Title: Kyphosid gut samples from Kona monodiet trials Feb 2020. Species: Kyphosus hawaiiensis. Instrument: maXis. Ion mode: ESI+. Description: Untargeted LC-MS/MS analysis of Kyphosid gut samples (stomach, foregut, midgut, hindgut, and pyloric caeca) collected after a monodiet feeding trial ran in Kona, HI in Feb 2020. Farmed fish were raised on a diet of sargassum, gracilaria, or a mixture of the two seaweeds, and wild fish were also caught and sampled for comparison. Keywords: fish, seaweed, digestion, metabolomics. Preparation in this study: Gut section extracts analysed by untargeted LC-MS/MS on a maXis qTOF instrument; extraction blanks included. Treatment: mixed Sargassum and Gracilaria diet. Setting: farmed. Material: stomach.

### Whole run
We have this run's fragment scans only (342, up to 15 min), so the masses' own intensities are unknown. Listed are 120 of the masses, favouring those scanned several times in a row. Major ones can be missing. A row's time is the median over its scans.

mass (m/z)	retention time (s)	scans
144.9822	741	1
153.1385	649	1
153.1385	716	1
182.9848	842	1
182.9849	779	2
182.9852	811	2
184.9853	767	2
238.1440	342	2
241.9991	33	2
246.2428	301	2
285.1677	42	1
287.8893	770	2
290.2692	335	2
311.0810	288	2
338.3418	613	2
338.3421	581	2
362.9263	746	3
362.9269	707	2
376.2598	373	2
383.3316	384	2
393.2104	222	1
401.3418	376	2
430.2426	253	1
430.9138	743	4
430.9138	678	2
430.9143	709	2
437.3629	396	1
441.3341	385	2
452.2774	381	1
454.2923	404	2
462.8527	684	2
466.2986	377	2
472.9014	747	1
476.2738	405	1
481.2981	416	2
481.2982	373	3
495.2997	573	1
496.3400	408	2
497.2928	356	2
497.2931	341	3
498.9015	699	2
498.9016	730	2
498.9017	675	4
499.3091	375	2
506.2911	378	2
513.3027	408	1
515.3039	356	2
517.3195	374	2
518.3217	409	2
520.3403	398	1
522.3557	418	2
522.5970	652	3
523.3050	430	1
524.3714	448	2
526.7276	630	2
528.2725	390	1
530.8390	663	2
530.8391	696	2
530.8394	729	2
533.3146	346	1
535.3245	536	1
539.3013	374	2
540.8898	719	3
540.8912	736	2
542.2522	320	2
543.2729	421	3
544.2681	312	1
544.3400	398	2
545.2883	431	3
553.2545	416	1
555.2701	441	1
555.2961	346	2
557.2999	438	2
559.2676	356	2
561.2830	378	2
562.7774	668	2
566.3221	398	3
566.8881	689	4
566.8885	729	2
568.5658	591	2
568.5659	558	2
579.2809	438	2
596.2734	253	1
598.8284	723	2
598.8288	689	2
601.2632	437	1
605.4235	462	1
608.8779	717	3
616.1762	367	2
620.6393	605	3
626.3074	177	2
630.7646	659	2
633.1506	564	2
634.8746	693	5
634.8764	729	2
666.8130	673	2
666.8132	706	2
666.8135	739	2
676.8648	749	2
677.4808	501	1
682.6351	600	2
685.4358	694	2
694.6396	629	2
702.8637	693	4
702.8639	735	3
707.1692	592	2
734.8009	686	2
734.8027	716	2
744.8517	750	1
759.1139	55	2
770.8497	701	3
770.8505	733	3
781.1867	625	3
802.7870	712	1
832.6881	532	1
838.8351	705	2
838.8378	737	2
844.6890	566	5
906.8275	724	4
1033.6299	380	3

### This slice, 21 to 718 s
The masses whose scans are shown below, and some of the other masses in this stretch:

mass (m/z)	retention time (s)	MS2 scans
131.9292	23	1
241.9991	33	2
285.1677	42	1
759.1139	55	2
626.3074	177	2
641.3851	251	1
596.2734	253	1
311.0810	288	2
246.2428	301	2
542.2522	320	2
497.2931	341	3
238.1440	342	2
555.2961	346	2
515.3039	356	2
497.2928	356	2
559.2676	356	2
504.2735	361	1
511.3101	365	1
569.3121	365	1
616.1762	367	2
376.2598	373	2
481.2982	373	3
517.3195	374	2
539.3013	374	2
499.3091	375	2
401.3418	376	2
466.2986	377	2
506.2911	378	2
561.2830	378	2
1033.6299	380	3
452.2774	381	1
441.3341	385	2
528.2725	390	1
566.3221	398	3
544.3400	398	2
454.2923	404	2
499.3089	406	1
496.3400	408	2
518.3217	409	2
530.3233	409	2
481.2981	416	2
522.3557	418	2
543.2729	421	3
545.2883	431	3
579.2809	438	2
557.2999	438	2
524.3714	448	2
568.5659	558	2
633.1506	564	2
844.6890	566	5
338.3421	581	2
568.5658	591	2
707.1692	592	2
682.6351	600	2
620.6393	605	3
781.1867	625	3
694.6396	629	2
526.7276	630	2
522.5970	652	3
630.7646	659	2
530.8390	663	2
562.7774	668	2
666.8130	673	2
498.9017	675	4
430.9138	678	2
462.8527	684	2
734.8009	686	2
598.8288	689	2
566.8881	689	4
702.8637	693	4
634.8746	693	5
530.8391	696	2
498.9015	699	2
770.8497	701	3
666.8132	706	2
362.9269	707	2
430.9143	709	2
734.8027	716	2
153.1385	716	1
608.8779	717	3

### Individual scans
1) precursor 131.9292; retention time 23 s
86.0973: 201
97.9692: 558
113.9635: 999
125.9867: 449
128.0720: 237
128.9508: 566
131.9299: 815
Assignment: Likely inorganic or metal-containing ion. Confidence 0.65.

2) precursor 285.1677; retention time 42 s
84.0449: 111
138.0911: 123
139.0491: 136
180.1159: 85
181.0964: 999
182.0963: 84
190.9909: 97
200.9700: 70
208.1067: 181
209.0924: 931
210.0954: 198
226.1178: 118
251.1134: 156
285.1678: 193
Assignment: Tentative composition C11H21N6O3+. Confidence 0.54.
Assigned peaks: 84.0449: C4H6NO+; 138.0911: C8H12NO+ (loss of C3H9N5O2); 181.0964: C9H13N2O2+ (loss of C2H8N4O); 208.1067: C8H12N6O+•; 226.1178: C8H14N6O2+•; 285.1678: C11H21N6O3+ precursor
Candidates for C11H20N6O3 [M+H]+, with the chance of each: N=C(N)NCCCC1NC(=O)C(CCC(N)=O)NC1=O (in silico), p=0.17; not listed, p=0.83

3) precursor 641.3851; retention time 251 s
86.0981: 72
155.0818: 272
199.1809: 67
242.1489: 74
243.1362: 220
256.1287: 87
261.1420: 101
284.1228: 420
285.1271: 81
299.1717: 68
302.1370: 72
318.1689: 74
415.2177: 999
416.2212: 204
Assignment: Ion C30H53N6O9+, likely [M+H]+ of C30H52N6O9; structure open. Confidence 0.94.
Assigned peaks: 155.0818: C7H11N2O2+; 199.1809: C11H23N2O+; 243.1362: C12H15N6+; 256.1287: C11H18N3O4+; 284.1228: C10H16N6O4+•; 299.1717: C13H23N4O4+; 415.2177: C18H31N4O7+

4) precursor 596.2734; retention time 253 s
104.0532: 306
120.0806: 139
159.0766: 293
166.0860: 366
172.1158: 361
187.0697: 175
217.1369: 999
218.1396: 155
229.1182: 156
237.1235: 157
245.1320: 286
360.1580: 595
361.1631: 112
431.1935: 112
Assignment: Ion C27H42N5O8S+, likely [M+H]+ of C27H41N5O8S; structure open. Confidence 0.98.
Assigned peaks: 104.0532: C4H10NS+; 120.0806: C8H10N+; 159.0766: C6H11N2O3+; 166.0860: C9H12NO2+; 172.1158: C9H18NS+; 187.0697: C5H9N5O3+•; 217.1369: C10H21N2OS+; 229.1182: C10H17N2O4+; 237.1235: C12H17N2O3+; 360.1580: C15H26N3O5S+; 431.1935: C21H27N4O6+ (loss of C6H15NO2S)
Candidates for C27H41N5O8S [M+H]+, with the chance of each: CSCCC(N)C(=O)NC(CC(C)C)C(=O)NC(CC(=O)O)C(=O)NC(C)C(=O)NC(Cc1ccccc1)C(=O)O (in silico), p=0.19; not listed, p=0.81

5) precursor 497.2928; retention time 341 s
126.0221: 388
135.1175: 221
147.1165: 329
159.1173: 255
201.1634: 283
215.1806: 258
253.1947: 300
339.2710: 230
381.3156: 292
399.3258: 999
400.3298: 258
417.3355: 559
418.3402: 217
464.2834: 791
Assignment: [M+H-2H2O]+ of C27H48O8S: 5b-Cyprinol sulfate, CC(CCCC(CO)COS(=O)(=O)O)C1CCC2C3C(O)CC4CC(O)CCC4(C)C3CC(O)C12C, or an isomer much like it. Confidence 0.94. Class: Steroids and steroid derivatives.
Assigned peaks: 135.1175: C10H15+; 147.1165: C11H15+; 159.1173: C12H15+; 201.1634: C15H21+; 215.1806: C16H23+; 253.1947: C19H25+; 339.2710: C21H39OS+ (loss of C6H6O5); 399.3258: C27H43O2+ (loss of H2O4S); 417.3355: C27H45O3+ (loss of SO3)
Candidates for C27H48O8S [M+H-2H2O]+, with the chance of each: 5b-Cyprinol sulfate, CC(CCCC(CO)COS(=O)(=O)O)C1CCC2C3C(O)CC4CC(O)CCC4(C)C3CC(O)C12C, p=0.28; not listed, p=0.72

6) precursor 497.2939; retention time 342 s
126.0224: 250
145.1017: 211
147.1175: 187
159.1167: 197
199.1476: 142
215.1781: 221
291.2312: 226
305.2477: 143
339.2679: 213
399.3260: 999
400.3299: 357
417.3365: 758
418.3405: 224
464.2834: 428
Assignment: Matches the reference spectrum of CARP toxin. Formula C27H48O8S, ion [M+H-2H2O]+, structure CC(CCCC(CO)COS(=O)(=O)O)C1CCC2C3C(O)CC4CC(O)CCC4(C)C3CC(O)C12C. Class: Lipids and lipid-like molecules / Steroids and steroid derivatives.
Assigned peaks: 145.1017: C11H13+; 147.1175: C11H15+; 159.1167: C12H15+; 199.1476: C15H19+; 291.2312: C19H31O2+; 305.2477: C20H33O2+ (loss of C7H12O4S); 399.3260: C27H43O2+ (loss of H2O4S); 417.3365: C27H45O3+ (loss of SO3)

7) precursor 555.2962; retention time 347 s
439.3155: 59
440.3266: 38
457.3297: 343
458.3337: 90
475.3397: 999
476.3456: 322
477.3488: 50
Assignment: Ion C27H48NaO8S+, likely [M+Na]+ of C27H48O8S; structure open. Confidence 1.00. Class: Steroids and steroid derivatives.
Assigned peaks: 457.3297: C27H46NaO4+ (loss of H2O4S); 475.3397: C27H48NaO5+ (loss of SO3)

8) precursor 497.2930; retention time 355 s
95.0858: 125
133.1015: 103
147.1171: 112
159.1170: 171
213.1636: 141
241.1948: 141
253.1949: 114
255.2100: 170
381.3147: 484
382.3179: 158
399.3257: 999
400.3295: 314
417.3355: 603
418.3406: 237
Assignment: [M+H-2H2O]+ of C27H48O8S: 5b-Cyprinol sulfate, CC(CCCC(CO)COS(=O)(=O)O)C1CCC2C3C(O)CC4CC(O)CCC4(C)C3CC(O)C12C, or an isomer much like it. Confidence 0.94. Class: Steroids and steroid derivatives.
Assigned peaks: 95.0858: C7H11+; 133.1015: C10H13+; 147.1171: C11H15+; 159.1170: C12H15+; 213.1636: C16H21+; 241.1948: C18H25+; 253.1949: C19H25+; 255.2100: C19H27+; 399.3257: C27H43O2+ (loss of H2O4S); 417.3355: C27H45O3+ (loss of SO3)
Candidates for C27H48O8S [M+H-2H2O]+, with the chance of each: CC(CCCC(C)(O)COS(=O)(=O)O)C1CCC2C3C(O)CC4CC(O)CCC4(C)C3CC(O)C12C, p=0.07; 5b-Cyprinol sulfate, CC(CCCC(CO)COS(=O)(=O)O)C1CCC2C3C(O)CC4CC(O)CCC4(C)C3CC(O)C12C, p=0.07; not listed, p=0.86

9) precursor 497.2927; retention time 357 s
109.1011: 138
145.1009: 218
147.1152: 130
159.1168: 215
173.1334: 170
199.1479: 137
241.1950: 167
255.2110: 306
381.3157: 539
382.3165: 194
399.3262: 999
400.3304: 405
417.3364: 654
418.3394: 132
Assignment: Composition C27H45O6S+; not identified further. Confidence 0.99. Class: Steroids and steroid derivatives.
Assigned peaks: 109.1011: C8H13+; 145.1009: C11H13+; 159.1168: C12H15+; 173.1334: C13H17+; 199.1479: C15H19+; 241.1950: C18H25+; 255.2110: C19H27+; 399.3262: C27H43O2+ (loss of H2O4S); 417.3364: C27H45O3+ (loss of SO3)

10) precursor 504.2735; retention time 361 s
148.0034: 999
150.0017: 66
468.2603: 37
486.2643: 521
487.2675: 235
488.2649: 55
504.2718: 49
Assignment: Tentative composition C26H43NNaO5S+. Confidence 0.78. Class: Steroids and steroid derivatives.
Assigned peaks: 150.0017: C7H4NOS+; 486.2643: C26H41NNaO4S+ (loss of H2O); 504.2718: C26H43NNaO5S+ precursor
Candidates for C26H43NO5S [M+Na]+, with the chance of each: CC(CCC(=O)NCCS(=O)(=O)O)C1CCC2C3CC=C4CC(O)CCC4(C)C3CCC12C, p=0.17; not listed, p=0.83

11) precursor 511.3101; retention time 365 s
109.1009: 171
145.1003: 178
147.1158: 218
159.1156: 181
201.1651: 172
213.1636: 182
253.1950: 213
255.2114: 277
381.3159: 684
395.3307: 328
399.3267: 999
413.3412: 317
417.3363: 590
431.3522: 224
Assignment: The ion is best explained as C28H47O6S+.
Assigned peaks: 109.1009: C8H13+; 145.1003: C11H13+; 213.1636: C16H21+; 253.1950: C19H25+; 255.2114: C19H27+; 381.3159: C27H41O+; 399.3267: C27H43O2+ (loss of CH4O4S); 413.3412: C28H45O2+ (loss of H2O4S); 417.3363: C27H45O3+ (loss of CH2O3S); 431.3522: C28H47O3+ (loss of SO3)

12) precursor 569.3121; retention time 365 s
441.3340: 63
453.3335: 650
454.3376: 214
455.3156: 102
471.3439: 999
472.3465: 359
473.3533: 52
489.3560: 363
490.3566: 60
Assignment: Ion C28H50NaO8S+, likely [M+Na]+ of C28H50O8S; structure open. Confidence 0.97. Class: Steroids and steroid derivatives.
Assigned peaks: 441.3340: C27H46NaO3+ (loss of CH4O5S); 455.3156: C24H48NaO4S+ (loss of C4H2O4); 471.3439: C28H48NaO4+ (loss of H2O4S); 489.3560: C28H50NaO5+ (loss of SO3)

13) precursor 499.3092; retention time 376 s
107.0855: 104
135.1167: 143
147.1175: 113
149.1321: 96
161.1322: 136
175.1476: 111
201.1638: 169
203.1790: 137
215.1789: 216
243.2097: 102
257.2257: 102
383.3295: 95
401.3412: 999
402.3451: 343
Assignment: Composition C27H47O6S+; not identified further. Confidence 0.97. Class: Steroids and steroid derivatives.
Assigned peaks: 107.0855: C8H11+; 135.1167: C10H15+; 147.1175: C11H15+; 149.1321: C11H17+; 161.1322: C12H17+; 175.1476: C13H19+; 201.1638: C15H21+; 203.1790: C15H23+; 215.1789: C16H23+; 257.2257: C19H29+; 401.3412: C27H45O2+ (loss of H2O4S)

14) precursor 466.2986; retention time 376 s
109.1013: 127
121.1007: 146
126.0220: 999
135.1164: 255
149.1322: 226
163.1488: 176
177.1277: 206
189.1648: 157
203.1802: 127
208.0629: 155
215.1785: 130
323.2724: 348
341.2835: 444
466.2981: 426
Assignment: C26H45NO5S, seen as [M+H-H2O]+. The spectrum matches Taurolithocholic acid, CC(CCC(=O)NCCS(=O)(=O)O)C1CCC2C3CCC4CC(O)CCC4(C)C3CCC12C (MSI level 2). The isomer CC(CCC(=O)NCCS(=O)(=O)O)C1CCC2C3CCC4CCCCC4(C)C3CC(O)C12C fits about as well. Belongs to Lipids and lipid-like molecules / Steroids and steroid derivatives.
Assigned peaks: 109.1013: C8H13+; 121.1007: C9H13+; 126.0220: C2H8NO3S+; 135.1164: C10H15+; 149.1322: C11H17+; 163.1488: C12H19+; 177.1277: C12H17O+; 189.1648: C14H21+; 203.1802: C15H23+; 341.2835: C24H37O+ (loss of C2H7NO3S); 466.2981: C26H44NO4S+ precursor

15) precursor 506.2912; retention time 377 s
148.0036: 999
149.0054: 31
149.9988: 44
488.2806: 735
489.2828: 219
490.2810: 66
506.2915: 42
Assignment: Ion C26H45NNaO5S+, likely [M+Na]+ of C26H45NO5S; structure open. Confidence 1.00. Class: Steroids and steroid derivatives.
Assigned peaks: 149.9988: C5H5NNaOS+; 488.2806: C26H43NNaO4S+ (loss of H2O); 506.2915: C26H45NNaO5S+ precursor
Candidates for C26H45NO5S [M+Na]+, with the chance of each: CC(CCC(=O)NCCS(=O)(=O)O)C1CCC2C3C(O)CC4CCCCC4(C)C3CCC12C, p=0.08; CC(CCC(=O)NCCS(=O)(=O)O)C1CCC2C3CCC4CC(O)CCC4(C)C3CC(C)C12, p=0.04; not listed, p=0.88

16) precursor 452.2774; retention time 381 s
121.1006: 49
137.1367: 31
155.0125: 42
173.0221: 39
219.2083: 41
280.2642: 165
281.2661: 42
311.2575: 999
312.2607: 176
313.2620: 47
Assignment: Fragments are those of a lysophosphatidylethanolamine. Mass fits LPE 16:1, C21H42NO7P, as [M+H]+.
Assigned peaks: 121.1006: C9H13+; 280.2642: C18H34NO+ (loss of C3H9O6P); 311.2575: C19H35O3+ (loss of C2H8NO4P)

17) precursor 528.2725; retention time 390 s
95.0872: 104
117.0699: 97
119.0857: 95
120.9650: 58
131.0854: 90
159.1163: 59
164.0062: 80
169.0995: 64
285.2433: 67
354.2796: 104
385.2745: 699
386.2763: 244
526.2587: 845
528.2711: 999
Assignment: Tentative composition C26H43NO8P+.

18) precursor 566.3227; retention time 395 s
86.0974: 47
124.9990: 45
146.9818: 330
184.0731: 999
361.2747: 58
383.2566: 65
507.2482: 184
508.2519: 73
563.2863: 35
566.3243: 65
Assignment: Composition C28H50NNaO7P+; not identified further. Confidence 1.00. Class: Glycerophospholipids.
Assigned peaks: 86.0974: C5H12N+; 146.9818: C2H5NaO4P+; 361.2747: C23H37O3+; 507.2482: C25H41NaO7P+ (loss of C3H9N); 566.3243: C28H50NNaO7P+ precursor

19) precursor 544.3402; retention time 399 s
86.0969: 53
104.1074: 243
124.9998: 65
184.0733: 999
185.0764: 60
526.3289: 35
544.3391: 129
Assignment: Level 3: LPC 20:4 | C28H50NO7P | [M+H]+.
Assigned peaks: 86.0969: C5H12N+; 104.1074: C5H14NO+; 124.9998: C2H6O4P+; 184.0733: C5H15NO4P+; 544.3391: C28H51NO7P+ precursor

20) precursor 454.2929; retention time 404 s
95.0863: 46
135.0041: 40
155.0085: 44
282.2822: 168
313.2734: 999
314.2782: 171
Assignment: LPE 16:0, C21H44NO7P, [M+H]+; lysophosphatidylethanolamine by its class-specific fragments.
Assigned peaks: 95.0863: C7H11+; 313.2734: C19H37O3+ (loss of C2H8NO4P)

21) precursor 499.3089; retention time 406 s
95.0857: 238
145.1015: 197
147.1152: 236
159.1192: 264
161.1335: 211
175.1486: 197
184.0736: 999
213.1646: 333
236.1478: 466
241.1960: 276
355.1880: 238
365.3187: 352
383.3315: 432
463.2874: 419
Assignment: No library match. No confident formula. Mass differences fit 2 H2O to 463.2874. Small ions: 145.1015 C11H13+, 95.0857 C7H11+.

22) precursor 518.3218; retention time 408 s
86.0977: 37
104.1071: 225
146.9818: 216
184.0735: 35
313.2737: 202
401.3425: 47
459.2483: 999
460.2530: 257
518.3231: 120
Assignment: C24H50NO7P, [M+Na]+: LPC 16:0 or an isomer (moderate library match). Class: lysophosphatidylcholine.
Assigned peaks: 104.1071: C5H14NO+; 146.9818: C2H5NaO4P+; 313.2737: C19H37O3+; 459.2483: C21H41NaO7P+ (loss of C3H9N); 518.3231: C24H50NNaO7P+ precursor

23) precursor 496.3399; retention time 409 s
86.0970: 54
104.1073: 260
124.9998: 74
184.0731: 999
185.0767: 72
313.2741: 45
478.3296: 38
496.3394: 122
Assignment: Elutes with scan 22, and together they fit one molecule, C24H50NO7P, as [M+Na]+ there and [M+H]+ here. [M+H]+ of LPC 16:0, C24H50NO7P (rule-based lipid annotation). Branching and the place of the chain on the backbone are not determined.
Assigned peaks: 86.0970: C5H12N+; 104.1073: C5H14NO+; 124.9998: C2H6O4P+; 184.0731: C5H15NO4P+; 313.2741: C19H37O3+ (loss of C5H14NO4P); 496.3394: C24H51NO7P+ precursor

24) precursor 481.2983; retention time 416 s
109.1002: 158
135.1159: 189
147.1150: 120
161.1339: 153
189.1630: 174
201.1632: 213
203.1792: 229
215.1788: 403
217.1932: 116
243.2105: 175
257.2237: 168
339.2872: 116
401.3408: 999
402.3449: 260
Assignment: Ion C27H45O5S+, likely [M+H-2H2O]+ of C27H48O7S; structure open. Confidence 0.82. Class: Steroids and steroid derivatives.
Assigned peaks: 189.1630: C14H21+; 201.1632: C15H21+; 203.1792: C15H23+; 215.1788: C16H23+; 243.2105: C18H27+; 401.3408: C27H45O2+ (loss of SO3)

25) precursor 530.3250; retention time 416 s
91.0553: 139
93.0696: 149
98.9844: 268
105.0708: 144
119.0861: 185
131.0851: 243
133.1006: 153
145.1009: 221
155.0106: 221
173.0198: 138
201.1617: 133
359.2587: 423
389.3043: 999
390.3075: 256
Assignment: [M+H]+ of LPE 22:4, C27H48NO7P (rule-based lipid annotation). The chain is known only by its carbons and double bonds.
Assigned peaks: 91.0553: C7H7+; 93.0696: C7H9+; 98.9844: H4O4P+; 105.0708: C8H9+; 119.0861: C9H11+; 131.0851: C10H11+; 133.1006: C10H13+; 145.1009: C11H13+; 155.0106: C3H8O5P+; 359.2587: C23H35O3+; 389.3043: C25H41O3+ (loss of C2H8NO4P)

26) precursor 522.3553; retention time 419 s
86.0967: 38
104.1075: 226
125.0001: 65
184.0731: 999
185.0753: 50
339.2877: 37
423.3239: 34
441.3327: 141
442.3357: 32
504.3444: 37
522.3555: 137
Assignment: lysophosphatidylcholine; LPC 18:1; C26H52NO7P; [M+H]+.
Assigned peaks: 104.1075: C5H14NO+; 125.0001: C2H6O4P+; 184.0731: C5H15NO4P+; 522.3555: C26H53NO7P+ precursor

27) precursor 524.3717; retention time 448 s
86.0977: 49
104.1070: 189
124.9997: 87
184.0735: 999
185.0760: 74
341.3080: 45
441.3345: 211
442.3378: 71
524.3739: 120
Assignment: Lipid: LPC 18:0 (C26H54NO7P, [M+H]+).
Assigned peaks: 104.1070: C5H14NO+; 124.9997: C2H6O4P+; 184.0735: C5H15NO4P+; 441.3345: C22H50O6P+ (loss of C4H5NO); 524.3739: C26H55NO7P+ precursor

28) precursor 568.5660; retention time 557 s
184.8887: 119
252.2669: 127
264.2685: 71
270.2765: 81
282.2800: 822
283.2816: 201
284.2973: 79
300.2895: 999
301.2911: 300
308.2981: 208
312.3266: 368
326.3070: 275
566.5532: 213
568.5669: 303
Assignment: Composition C36H74NO3+; not identified further. Confidence 0.92.
Assigned peaks: 264.2685: C18H34N+; 282.2800: C18H36NO+; 300.2895: C18H38NO2+; 312.3266: C20H42NO+; 568.5669: C36H74NO3+ precursor

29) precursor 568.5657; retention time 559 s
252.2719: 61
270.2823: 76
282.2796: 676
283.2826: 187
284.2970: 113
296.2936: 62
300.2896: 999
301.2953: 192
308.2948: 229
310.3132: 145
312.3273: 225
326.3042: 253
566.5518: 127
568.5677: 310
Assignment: Composition C36H74NO3+; not identified further. Confidence 0.92.
Assigned peaks: 282.2796: C18H36NO+; 300.2896: C18H38NO2+; 308.2948: C20H38NO+; 312.3273: C20H42NO+; 568.5677: C36H74NO3+ precursor

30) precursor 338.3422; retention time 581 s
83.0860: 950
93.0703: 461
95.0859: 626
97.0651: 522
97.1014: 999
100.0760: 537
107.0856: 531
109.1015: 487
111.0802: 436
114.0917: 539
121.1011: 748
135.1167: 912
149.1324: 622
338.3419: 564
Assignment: Composition C22H44NO+; not identified further. Confidence 1.00. Class: Fatty Acyls.
Assigned peaks: 83.0860: C6H11+; 93.0703: C7H9+; 95.0859: C7H11+; 97.0651: C6H9O+; 97.1014: C7H13+; 100.0760: C5H10NO+; 107.0856: C8H11+; 109.1015: C8H13+; 111.0802: C7H11O+; 114.0917: C6H12NO+; 121.1011: C9H13+; 135.1167: C10H15+; 149.1324: C11H17+; 338.3419: C22H44NO+ precursor

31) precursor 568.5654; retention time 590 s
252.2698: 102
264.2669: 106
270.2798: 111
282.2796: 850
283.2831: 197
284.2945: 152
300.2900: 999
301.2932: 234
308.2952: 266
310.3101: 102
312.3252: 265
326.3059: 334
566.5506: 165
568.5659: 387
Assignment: Composition C36H74NO3+; not identified further. Confidence 0.92.
Assigned peaks: 270.2798: C17H36NO+; 282.2796: C18H36NO+; 284.2945: C18H38NO+; 300.2900: C18H38NO2+; 308.2952: C20H38NO+; 310.3101: C20H40NO+; 326.3059: C20H40NO2+; 568.5659: C36H74NO3+ precursor

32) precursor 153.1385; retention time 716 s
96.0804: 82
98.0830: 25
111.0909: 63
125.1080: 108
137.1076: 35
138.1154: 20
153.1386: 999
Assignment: Composition C9H17N2+; not identified further. Confidence 1.00. Class: Azepanes.
Assigned peaks: 96.0804: C6H10N+ (loss of C3H7N); 111.0909: C6H11N2+ (loss of C3H6); 125.1080: C7H13N2+ (loss of C2H4); 137.1076: C8H13N2+ (loss of CH4); 153.1386: C9H17N2+ precursor

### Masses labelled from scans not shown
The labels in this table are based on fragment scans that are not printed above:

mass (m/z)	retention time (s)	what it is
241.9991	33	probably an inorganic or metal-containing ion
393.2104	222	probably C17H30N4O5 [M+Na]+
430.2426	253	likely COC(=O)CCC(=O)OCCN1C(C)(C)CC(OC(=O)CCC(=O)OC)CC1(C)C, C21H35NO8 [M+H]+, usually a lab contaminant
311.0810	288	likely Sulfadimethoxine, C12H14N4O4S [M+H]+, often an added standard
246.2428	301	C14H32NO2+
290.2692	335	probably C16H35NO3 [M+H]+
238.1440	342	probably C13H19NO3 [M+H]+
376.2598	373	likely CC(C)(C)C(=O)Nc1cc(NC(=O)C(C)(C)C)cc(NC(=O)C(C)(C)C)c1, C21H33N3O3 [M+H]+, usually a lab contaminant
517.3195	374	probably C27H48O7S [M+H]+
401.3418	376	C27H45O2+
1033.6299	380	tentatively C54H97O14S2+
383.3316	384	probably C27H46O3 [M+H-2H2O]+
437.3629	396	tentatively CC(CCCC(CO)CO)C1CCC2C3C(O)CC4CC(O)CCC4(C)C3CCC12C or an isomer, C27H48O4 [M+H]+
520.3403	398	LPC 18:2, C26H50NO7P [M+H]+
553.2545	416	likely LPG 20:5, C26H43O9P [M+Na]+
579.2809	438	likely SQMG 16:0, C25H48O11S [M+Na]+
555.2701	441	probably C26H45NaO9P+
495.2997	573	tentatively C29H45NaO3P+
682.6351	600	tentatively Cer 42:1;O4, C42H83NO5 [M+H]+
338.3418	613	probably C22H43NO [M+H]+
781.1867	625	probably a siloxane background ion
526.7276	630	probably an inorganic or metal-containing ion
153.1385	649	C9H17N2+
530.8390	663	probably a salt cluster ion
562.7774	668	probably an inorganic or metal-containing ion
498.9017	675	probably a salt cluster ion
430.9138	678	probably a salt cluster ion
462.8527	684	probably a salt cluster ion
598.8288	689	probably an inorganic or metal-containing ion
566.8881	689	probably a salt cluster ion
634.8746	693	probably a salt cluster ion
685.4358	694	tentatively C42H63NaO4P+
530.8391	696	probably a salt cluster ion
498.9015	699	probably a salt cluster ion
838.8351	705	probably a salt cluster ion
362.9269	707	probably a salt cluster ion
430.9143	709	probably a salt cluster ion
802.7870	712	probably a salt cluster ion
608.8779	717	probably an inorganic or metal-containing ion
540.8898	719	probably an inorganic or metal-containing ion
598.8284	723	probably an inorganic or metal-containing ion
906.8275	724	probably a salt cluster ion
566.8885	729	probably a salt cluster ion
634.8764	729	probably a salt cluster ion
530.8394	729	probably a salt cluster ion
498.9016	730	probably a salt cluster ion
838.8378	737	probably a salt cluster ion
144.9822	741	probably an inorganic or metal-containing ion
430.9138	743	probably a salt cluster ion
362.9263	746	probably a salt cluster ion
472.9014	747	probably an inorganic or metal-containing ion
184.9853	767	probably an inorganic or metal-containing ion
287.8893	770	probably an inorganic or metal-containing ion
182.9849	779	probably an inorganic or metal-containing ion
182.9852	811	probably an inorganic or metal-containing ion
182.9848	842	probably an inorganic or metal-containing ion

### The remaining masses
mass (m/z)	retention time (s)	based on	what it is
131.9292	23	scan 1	probably an inorganic or metal-containing ion
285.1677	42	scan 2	tentatively C11H21N6O3+
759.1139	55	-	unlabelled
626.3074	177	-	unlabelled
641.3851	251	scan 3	probably C30H52N6O9 [M+H]+
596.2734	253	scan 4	probably C27H41N5O8S [M+H]+
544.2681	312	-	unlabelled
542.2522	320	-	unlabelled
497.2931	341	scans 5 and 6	5b-Cyprinol sulfate or an isomer, C27H48O8S [M+H-2H2O]+
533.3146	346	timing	probably [M+H]+ of the molecule that gives 555.2961 (C27H48O8S)
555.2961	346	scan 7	probably C27H48O8S [M+Na]+
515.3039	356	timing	probably [M+H-H2O]+ of the molecule that gives 497.2928 (5b-Cyprinol sulfate or an isomer)
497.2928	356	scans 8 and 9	5b-Cyprinol sulfate or an isomer, C27H48O8S [M+H-2H2O]+
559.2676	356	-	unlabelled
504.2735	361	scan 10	tentatively C26H43NNaO5S+
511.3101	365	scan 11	C28H47O6S+
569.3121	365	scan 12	probably C28H50O8S [M+Na]+
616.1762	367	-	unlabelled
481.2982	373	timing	probably [M+H-2H2O]+ of the molecule that gives 517.3195 (C27H48O7S)
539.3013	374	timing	probably [M+Na]+ of the molecule that gives 517.3195 (C27H48O7S)
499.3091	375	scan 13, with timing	probably [M+H-H2O]+ of the molecule that gives 517.3195 (C27H48O7S)
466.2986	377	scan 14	putatively Taurolithocholic acid or an isomer, C26H45NO5S [M+H-H2O]+
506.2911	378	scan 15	probably C26H45NO5S [M+Na]+
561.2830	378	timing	probably [M+2Na-H]+ of the molecule that gives 517.3195 (C27H48O7S)
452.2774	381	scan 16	LPE 16:1, C21H42NO7P [M+H]+
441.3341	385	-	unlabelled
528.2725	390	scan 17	tentatively C26H43NO8P+
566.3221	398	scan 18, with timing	probably [M+Na]+ of the molecule that gives 544.3400 (LPC 20:4)
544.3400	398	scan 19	LPC 20:4, C28H50NO7P [M+H]+
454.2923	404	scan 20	LPE 16:0, C21H44NO7P [M+H]+
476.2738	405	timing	probably [M+Na]+ of the molecule that gives 454.2923 (LPE 16:0)
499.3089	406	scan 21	unlabelled
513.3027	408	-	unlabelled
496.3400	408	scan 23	LPC 16:0, C24H50NO7P [M+H]+
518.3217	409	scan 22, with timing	probably [M+Na]+ of the molecule that gives 496.3400 (LPC 16:0)
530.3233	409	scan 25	LPE 22:4, C27H48NO7P [M+H]+
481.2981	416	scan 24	probably C27H48O7S [M+H-2H2O]+
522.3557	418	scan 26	LPC 18:1, C26H52NO7P [M+H]+
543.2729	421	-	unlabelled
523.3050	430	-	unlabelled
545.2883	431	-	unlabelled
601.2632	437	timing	probably [M+2Na-H]+ of the molecule that gives 579.2809 (likely SQMG 16:0)
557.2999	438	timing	probably [M+H]+ of the molecule that gives 579.2809 (likely SQMG 16:0)
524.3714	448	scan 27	LPC 18:0, C26H54NO7P [M+H]+
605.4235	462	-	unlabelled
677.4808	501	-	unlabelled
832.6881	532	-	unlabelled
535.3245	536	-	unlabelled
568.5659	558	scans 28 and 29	C36H74NO3+
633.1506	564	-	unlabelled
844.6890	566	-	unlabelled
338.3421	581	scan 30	C22H44NO+
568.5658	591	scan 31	C36H74NO3+
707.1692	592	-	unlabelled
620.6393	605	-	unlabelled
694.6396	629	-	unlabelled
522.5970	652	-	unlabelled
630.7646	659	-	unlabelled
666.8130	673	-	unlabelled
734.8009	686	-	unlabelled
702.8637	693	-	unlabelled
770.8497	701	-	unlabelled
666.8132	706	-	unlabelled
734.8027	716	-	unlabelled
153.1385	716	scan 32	C9H17N2+
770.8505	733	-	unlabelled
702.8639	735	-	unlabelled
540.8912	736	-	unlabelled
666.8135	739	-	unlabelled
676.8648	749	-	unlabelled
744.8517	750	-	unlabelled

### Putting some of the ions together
- At 346 s, 2 masses probably come from one molecule, C27H48O8S: 555.2961 [M+Na]+ and 533.3146 [M+H]+.
- At 356 s, 2 masses probably come from one molecule, 5b-Cyprinol sulfate or an isomer (C27H48O8S): 497.2928 [M+H-2H2O]+ and 515.3039 [M+H-H2O]+.
- At 374 s, 5 masses probably come from one molecule, C27H48O7S: 517.3195 [M+H]+, 539.3013 [M+Na]+, 499.3091 [M+H-H2O]+, 481.2982 [M+H-2H2O]+ and 561.2830 [M+2Na-H]+.
- At 398 s, 2 masses probably come from one molecule, LPC 20:4 (C28H50NO7P): 544.3400 [M+H]+ and 566.3221 [M+Na]+.
- At 404 s, 2 masses probably come from one molecule, LPE 16:0 (C21H44NO7P): 454.2923 [M+H]+ and 476.2738 [M+Na]+.
- At 408 s, 2 masses probably come from one molecule, LPC 16:0 (C24H50NO7P): 496.3400 [M+H]+ and 518.3217 [M+Na]+.
- At 438 s, 3 masses probably come from one molecule, likely SQMG 16:0 (C25H48O11S): 579.2809 [M+Na]+, 557.2999 [M+H]+ and 601.2632 [M+2Na-H]+.